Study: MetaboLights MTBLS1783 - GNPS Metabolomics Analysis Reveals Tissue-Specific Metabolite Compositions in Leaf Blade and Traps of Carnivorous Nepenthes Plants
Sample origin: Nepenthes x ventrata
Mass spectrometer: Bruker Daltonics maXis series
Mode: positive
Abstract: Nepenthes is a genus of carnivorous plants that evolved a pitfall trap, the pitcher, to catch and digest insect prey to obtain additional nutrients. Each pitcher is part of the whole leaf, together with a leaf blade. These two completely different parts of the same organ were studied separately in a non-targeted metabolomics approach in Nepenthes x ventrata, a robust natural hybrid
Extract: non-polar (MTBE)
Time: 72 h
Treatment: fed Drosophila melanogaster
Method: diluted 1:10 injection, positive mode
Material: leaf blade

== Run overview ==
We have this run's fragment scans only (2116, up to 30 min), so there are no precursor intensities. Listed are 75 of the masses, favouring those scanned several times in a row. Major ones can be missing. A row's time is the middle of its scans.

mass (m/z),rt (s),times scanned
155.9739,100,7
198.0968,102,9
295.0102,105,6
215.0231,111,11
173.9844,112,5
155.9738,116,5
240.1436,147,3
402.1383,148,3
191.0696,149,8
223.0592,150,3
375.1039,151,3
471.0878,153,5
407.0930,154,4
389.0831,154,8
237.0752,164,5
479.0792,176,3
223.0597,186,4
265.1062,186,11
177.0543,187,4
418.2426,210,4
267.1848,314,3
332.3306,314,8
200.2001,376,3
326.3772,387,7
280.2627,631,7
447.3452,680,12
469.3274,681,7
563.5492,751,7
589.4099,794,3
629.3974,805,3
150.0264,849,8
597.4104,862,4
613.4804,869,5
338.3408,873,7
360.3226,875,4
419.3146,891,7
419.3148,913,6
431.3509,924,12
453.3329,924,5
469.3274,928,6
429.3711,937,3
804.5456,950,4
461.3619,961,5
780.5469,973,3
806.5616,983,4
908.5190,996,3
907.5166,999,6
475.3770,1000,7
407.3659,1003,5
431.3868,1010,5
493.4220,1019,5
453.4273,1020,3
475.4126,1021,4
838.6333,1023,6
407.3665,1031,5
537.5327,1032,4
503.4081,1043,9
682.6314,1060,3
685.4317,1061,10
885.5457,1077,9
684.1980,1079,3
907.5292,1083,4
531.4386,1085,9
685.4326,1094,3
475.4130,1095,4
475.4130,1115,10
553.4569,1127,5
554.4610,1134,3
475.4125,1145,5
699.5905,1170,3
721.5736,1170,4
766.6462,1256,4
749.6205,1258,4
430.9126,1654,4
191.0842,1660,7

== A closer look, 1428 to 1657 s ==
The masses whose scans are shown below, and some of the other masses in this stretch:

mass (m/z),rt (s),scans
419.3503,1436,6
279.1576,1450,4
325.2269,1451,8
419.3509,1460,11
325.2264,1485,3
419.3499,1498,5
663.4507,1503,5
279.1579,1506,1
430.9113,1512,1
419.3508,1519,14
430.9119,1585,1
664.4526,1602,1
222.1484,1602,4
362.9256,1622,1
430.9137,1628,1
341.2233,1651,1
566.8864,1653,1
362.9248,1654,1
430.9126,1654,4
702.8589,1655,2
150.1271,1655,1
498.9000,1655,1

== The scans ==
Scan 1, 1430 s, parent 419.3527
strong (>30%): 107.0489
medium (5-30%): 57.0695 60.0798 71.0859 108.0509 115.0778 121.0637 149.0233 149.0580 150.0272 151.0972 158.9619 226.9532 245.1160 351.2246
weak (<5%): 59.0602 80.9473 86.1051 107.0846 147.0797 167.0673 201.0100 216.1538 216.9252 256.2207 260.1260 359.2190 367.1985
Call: Ion C27H47O3+, likely [M+H]+ of C27H46O3; structure open. Estimated probability 0.95. Likely class: Fatty Acyls.
Chance of each structure for C27H46O3 [M+H]+: octadecyl 3-(4-hydroxyphenyl)propanoate, CCCCCCCCCCCCCCCCCCOC(=O)CCc1ccc(O)cc1, p=24%; other, p=76%
Fragment ions: 147.0797 C10H11O+; 121.0637 C8H9O+; 107.0846 C8H11+; 107.0489 C7H7O+; 71.0859 C5H11+; 57.0695 C4H9+

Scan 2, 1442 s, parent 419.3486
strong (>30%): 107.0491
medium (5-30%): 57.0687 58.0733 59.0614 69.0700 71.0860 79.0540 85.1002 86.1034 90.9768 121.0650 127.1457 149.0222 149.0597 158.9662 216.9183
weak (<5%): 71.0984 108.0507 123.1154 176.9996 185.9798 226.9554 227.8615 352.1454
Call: Ion C27H47O3+, likely [M+H]+ of C27H46O3; structure open. Estimated probability 0.96.
Chance of each structure for C27H46O3 [M+H]+: octadecyl 3-(4-hydroxyphenyl)propanoate, CCCCCCCCCCCCCCCCCCOC(=O)CCc1ccc(O)cc1, p=34%; 3-(4-octadecoxyphenyl)propanoic acid, CCCCCCCCCCCCCCCCCCOc1ccc(CCC(=O)O)cc1, p=4%; other, p=62%
Fragment ions: 149.0597 C9H9O2+; 121.0650 C8H9O+; 107.0491 C7H7O+; 85.1002 C6H13+; 79.0540 C6H7+; 71.0860 C5H11+; 69.0700 C5H9+; 57.0687 C4H9+

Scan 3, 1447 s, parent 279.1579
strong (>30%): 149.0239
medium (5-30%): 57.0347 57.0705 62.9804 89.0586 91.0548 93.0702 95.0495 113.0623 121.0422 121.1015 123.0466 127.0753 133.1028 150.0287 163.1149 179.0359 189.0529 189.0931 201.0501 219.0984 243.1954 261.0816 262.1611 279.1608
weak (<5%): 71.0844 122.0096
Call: Ion C16H23O4+, likely [M+H]+ of C16H22O4; structure open. Estimated probability 0.91.
Chance of each structure for C16H22O4 [M+H]+: Dibutyl phthalate, CCCCOC(=O)c1ccccc1C(=O)OCCCC, p=7%; Octyl hydrogen phthalate, CCCCCCCCOC(=O)c1ccccc1C(=O)O, p=6%; Diisobutyl phthalate, CC(C)COC(=O)c1ccccc1C(=O)OCC(C)C, p=4%; other, p=83%
Fragment ions: 279.1608 precursor; 149.0239 C8H5O3+; 127.0753 C7H11O2+; 121.1015 C9H13+; 95.0495 C6H7O+; 93.0702 C7H9+; 91.0548 C7H7+; 71.0844 C5H11+; 57.0705 C4H9+

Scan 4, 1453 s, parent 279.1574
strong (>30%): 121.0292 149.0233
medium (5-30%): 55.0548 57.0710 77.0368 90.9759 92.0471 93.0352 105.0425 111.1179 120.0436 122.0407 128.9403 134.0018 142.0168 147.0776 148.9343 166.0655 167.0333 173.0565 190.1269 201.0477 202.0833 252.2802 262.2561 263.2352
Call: Ion C16H23O4+, likely [M+H]+ of C16H22O4; structure open. Estimated probability 0.99.
Chance of each structure for C16H22O4 [M+H]+: Dibutyl phthalate, CCCCOC(=O)c1ccccc1C(=O)OCCCC, p=10%; Diisobutyl phthalate, CC(C)COC(=O)c1ccccc1C(=O)OCC(C)C, p=8%; 2-(2-methylheptoxycarbonyl)benzoic acid, CCCCCC(C)COC(=O)c1ccccc1C(=O)O, p=5%; Octyl hydrogen phthalate, CCCCCCCCOC(=O)c1ccccc1C(=O)O, p=4%; Butyl isobutyl phthalate, CCCCOC(=O)c1ccccc1C(=O)OCC(C)C, p=4%; other, p=69%
Fragment ions: 167.0333 C8H7O4+; 149.0233 C8H5O3+; 121.0292 C7H5O2+; 111.1179 C8H15+; 57.0710 C4H9+; 55.0548 C4H7+

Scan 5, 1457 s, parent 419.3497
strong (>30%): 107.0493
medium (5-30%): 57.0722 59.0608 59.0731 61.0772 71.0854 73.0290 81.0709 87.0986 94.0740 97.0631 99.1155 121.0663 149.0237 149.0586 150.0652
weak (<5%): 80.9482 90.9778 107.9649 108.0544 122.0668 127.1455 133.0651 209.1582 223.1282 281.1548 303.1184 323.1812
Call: Ion C27H47O3+, likely [M+H]+ of C27H46O3; structure open. Estimated probability 0.94.
Chance of each structure for C27H46O3 [M+H]+: octadecyl 3-(4-hydroxyphenyl)propanoate, CCCCCCCCCCCCCCCCCCOC(=O)CCc1ccc(O)cc1, p=34%; 3-(4-octadecoxyphenyl)propanoic acid, CCCCCCCCCCCCCCCCCCOc1ccc(CCC(=O)O)cc1, p=4%; other, p=62%
Fragment ions: 149.0586 C9H9O2+; 107.0493 C7H7O+; 99.1155 C7H15+; 81.0709 C6H9+; 73.0290 C3H5O2+; 71.0854 C5H11+

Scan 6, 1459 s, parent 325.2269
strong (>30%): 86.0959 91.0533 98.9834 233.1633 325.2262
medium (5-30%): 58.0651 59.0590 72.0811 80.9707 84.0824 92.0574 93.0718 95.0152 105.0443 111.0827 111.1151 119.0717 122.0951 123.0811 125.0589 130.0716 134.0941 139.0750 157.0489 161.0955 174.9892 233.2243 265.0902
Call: Composition C21H29N2O+; not identified further. Estimated probability 1.00. Likely class: Carboxylic acids and derivatives.
Fragment ions: 325.2262 precursor; 233.1633 C14H21N2O+ loss of C7H8; 161.0955 C11H13O+; 123.0811 C8H11O+; 122.0951 C8H12N+; 119.0717 C8H9N+•; 105.0443 C6H5N2+; 91.0533 C7H7+; 86.0959 C5H12N+; 72.0811 C4H10N+; 59.0590 C2H7N2+; 58.0651 C3H8N+

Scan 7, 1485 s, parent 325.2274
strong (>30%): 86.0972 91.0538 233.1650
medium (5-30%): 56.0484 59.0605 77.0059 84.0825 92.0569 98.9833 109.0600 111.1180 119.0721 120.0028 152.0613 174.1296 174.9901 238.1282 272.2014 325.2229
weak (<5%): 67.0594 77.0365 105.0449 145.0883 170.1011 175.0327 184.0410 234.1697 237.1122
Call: Level 3: C21H29N2O | [M]+ | Denatonium or isomer | CC[N+](CC)(CC(=O)Nc1c(C)cccc1C)Cc1ccccc1.
Fragment ions: 233.1650 C14H21N2O+ loss of C7H8; 91.0538 C7H7+; 86.0972 C5H12N+; 56.0484 C3H6N+

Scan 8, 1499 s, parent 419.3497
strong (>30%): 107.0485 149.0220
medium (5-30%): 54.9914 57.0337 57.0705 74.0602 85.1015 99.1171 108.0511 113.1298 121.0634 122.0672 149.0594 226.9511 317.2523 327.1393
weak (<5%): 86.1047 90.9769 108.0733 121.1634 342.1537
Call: Ion C27H47O3+, likely [M+H]+ of C27H46O3; structure open. Estimated probability 0.95.
Chance of each structure for C27H46O3 [M+H]+: octadecyl 3-(4-hydroxyphenyl)propanoate, CCCCCCCCCCCCCCCCCCOC(=O)CCc1ccc(O)cc1, p=54%; 3-(4-octadecoxyphenyl)propanoic acid, CCCCCCCCCCCCCCCCCCOc1ccc(CCC(=O)O)cc1, p=5%; other, p=41%
Fragment ions: 149.0594 C9H9O2+; 121.0634 C8H9O+; 107.0485 C7H7O+; 99.1171 C7H15+; 85.1015 C6H13+; 57.0705 C4H9+; 57.0337 C3H5O+

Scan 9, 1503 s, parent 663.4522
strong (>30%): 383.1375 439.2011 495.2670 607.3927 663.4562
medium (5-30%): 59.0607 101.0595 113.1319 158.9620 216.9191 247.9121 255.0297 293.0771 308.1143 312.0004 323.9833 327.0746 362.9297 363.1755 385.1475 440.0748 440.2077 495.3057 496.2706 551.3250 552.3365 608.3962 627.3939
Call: Ion C42H64O4P+, likely [M+H]+ of C42H63O4P; structure open. Estimated probability 0.90. Likely class: Organic phosphoric acids and derivatives.
Chance of each structure for C42H63O4P [M+H]+: Tris(2,4-di-tert-butylphenyl)phosphate, CC(C)(C)c1ccc(OP(=O)(Oc2ccc(C(C)(C)C)cc2C(C)(C)C)Oc2ccc(C(C)(C)C)cc2C(C)(C)C)c(C(C)(C)C)c1, p=32%; CC(C)(C)c1cc(OP(=O)(Oc2ccc(C(C)(C)C)cc2C(C)(C)C)Oc2ccc(C(C)(C)C)cc2C(C)(C)C)cc(C(C)(C)C)c1, p=5%; tris(2,5-ditert-butylphenyl) phosphate, CC(C)(C)c1ccc(C(C)(C)C)c(OP(=O)(Oc2cc(C(C)(C)C)ccc2C(C)(C)C)Oc2cc(C(C)(C)C)ccc2C(C)(C)C)c1, p=3%; other, p=60%
Fragment ions: 663.4562 precursor; 607.3927 C38H56O4P+ loss of C4H8; 551.3250 C34H48O4P+; 495.2670 C30H40O4P+; 440.2077 C26H33O4P+•; 439.2011 C26H32O4P+; 383.1375 C22H24O4P+; 363.1755 C27H23O+; 113.1319 C8H17+

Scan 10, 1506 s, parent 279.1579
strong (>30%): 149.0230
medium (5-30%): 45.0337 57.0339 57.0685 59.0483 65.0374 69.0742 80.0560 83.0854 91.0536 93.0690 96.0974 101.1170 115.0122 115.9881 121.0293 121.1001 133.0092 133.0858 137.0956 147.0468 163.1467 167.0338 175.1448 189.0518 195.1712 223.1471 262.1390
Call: Ion C16H23O4+, likely [M+H]+ of C16H22O4; structure open. Estimated probability 0.90.
Chance of each structure for C16H22O4 [M+H]+: Dibutyl phthalate, CCCCOC(=O)c1ccccc1C(=O)OCCCC, p=11%; Diisobutyl phthalate, CC(C)COC(=O)c1ccccc1C(=O)OCC(C)C, p=6%; Octyl hydrogen phthalate, CCCCCCCCOC(=O)c1ccccc1C(=O)O, p=4%; other, p=79%
Fragment ions: 167.0338 C8H7O4+; 163.1467 C12H19+; 149.0230 C8H5O3+; 137.0956 C9H13O+; 121.1001 C9H13+; 121.0293 C7H5O2+; 93.0690 C7H9+; 91.0536 C7H7+; 83.0854 C6H11+; 65.0374 C5H5+; 59.0483 C3H7O+; 57.0339 C3H5O+; 45.0337 C2H5O+

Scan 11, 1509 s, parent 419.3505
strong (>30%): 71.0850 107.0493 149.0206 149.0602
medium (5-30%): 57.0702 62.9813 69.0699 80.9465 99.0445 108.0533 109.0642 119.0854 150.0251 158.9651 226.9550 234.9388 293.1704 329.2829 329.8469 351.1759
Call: Composition C27H47O3+; not identified further. Estimated probability 0.94.
Chance of each structure for C27H46O3 [M+H]+: octadecyl 3-(4-hydroxyphenyl)propanoate, CCCCCCCCCCCCCCCCCCOC(=O)CCc1ccc(O)cc1, p=24%; 3-(4-hydroxyphenyl)propyl octadecanoate, CCCCCCCCCCCCCCCCCC(=O)OCCCc1ccc(O)cc1, p=4%; other, p=72%
Fragment ions: 329.2829 C23H37O+ loss of C4H10O2; 149.0602 C9H9O2+; 119.0854 C9H11+; 109.0642 C7H9O+; 107.0493 C7H7O+; 99.0445 C5H7O2+; 71.0850 C5H11+; 69.0699 C5H9+; 57.0702 C4H9+

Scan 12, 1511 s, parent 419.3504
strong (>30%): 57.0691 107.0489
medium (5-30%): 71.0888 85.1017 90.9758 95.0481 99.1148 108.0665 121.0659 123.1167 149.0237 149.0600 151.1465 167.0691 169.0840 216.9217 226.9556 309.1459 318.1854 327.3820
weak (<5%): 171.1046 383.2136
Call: Ion C27H47O3+, likely [M+H]+ of C27H46O3; structure open. Estimated probability 0.95.
Chance of each structure for C27H46O3 [M+H]+: octadecyl 3-(4-hydroxyphenyl)propanoate, CCCCCCCCCCCCCCCCCCOC(=O)CCc1ccc(O)cc1, p=34%; 3-(4-octadecoxyphenyl)propanoic acid, CCCCCCCCCCCCCCCCCCOc1ccc(CCC(=O)O)cc1, p=4%; other, p=62%
Fragment ions: 167.0691 C9H11O3+; 149.0600 C9H9O2+; 123.1167 C9H15+; 107.0489 C7H7O+; 95.0481 C6H7O+; 85.1017 C6H13+; 57.0691 C4H9+

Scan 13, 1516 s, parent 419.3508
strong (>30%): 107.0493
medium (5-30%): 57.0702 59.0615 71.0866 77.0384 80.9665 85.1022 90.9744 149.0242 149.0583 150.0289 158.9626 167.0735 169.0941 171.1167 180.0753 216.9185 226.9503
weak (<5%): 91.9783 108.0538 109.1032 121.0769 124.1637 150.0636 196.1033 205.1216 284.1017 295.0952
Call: Ion C27H47O3+, likely [M+H]+ of C27H46O3; structure open. Estimated probability 0.96.
Chance of each structure for C27H46O3 [M+H]+: octadecyl 3-(4-hydroxyphenyl)propanoate, CCCCCCCCCCCCCCCCCCOC(=O)CCc1ccc(O)cc1, p=34%; 3-(4-octadecoxyphenyl)propanoic acid, CCCCCCCCCCCCCCCCCCOc1ccc(CCC(=O)O)cc1, p=4%; other, p=62%
Fragment ions: 205.1216 C13H17O2+; 171.1167 C13H15+; 149.0583 C9H9O2+; 107.0493 C7H7O+; 85.1022 C6H13+; 77.0384 C6H5+; 71.0866 C5H11+; 57.0702 C4H9+

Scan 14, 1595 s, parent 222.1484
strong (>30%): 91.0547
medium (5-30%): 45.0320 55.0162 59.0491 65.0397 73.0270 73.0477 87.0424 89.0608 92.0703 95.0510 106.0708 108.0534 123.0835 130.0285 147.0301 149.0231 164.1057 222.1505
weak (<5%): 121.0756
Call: Tentative composition C13H20NO2+. Estimated probability 0.85.
Fragment ions: 222.1505 precursor; 164.1057 C10H14NO+ loss of C3H6O; 92.0703 C3H10NO2+; 91.0547 C7H7+; 65.0397 C5H5+; 59.0491 C3H7O+

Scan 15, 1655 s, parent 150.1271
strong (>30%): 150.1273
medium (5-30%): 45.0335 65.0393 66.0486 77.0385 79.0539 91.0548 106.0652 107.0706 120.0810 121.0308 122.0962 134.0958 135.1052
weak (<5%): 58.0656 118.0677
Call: Composition C10H16N+; not identified further. Estimated probability 1.00. Likely class: Pyridines and derivatives.
Chance of each structure for C10H16N [M]+: 1,2-diethyl-5-methylpyridin-1-ium, CCc1ccc(C)c[n+]1CC, p=14%; ethyl-dimethyl-phenylazanium, CC[N+](C)(C)c1ccccc1, p=5%; other, p=81%
Fragment ions: 150.1273 precursor; 135.1052 C9H13N+•; 134.0958 C9H12N+ loss of CH4; 122.0962 C8H12N+ loss of C2H4; 120.0810 C8H10N+ loss of C2H6; 106.0652 C7H8N+ loss of C3H8; 91.0548 C7H7+ loss of C3H9N; 79.0539 C6H7+ loss of C4H9N; 77.0385 C6H5+ loss of C4H11N; 65.0393 C5H5+ loss of C5H11N; 58.0656 C3H8N+ loss of C7H8

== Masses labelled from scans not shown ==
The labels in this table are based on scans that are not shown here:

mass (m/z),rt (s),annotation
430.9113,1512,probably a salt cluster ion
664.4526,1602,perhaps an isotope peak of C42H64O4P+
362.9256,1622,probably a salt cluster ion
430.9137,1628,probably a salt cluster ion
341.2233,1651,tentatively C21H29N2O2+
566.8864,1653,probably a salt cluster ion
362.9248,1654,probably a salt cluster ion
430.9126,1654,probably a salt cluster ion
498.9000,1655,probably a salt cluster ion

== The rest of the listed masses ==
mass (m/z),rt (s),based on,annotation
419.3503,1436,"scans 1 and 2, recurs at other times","probably C27H46O3 [M+H]+ (perhaps background, or a peak's tail)"
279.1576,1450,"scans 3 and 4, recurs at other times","probably C16H22O4 [M+H]+ (perhaps background, or a peak's tail)"
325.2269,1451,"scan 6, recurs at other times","C21H29N2O+ (perhaps background, or a peak's tail)"
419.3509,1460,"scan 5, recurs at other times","probably C27H46O3 [M+H]+ (perhaps background, or a peak's tail)"
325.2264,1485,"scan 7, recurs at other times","tentatively Denatonium or an isomer, C21H29N2O [M]+, usually a lab contaminant (perhaps background, or a peak's tail)"
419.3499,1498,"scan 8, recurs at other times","probably C27H46O3 [M+H]+ (perhaps background, or a peak's tail)"
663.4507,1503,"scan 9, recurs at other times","probably C42H63O4P [M+H]+ (perhaps background, or a peak's tail)"
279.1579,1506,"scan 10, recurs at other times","probably C16H22O4 [M+H]+ (perhaps background, or a peak's tail)"
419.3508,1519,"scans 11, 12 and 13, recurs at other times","probably C27H46O3 [M+H]+ (perhaps background, or a peak's tail)"
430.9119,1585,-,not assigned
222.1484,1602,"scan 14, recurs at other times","tentatively C13H20NO2+ (perhaps background, or a peak's tail)"
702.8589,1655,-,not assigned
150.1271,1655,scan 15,C10H16N+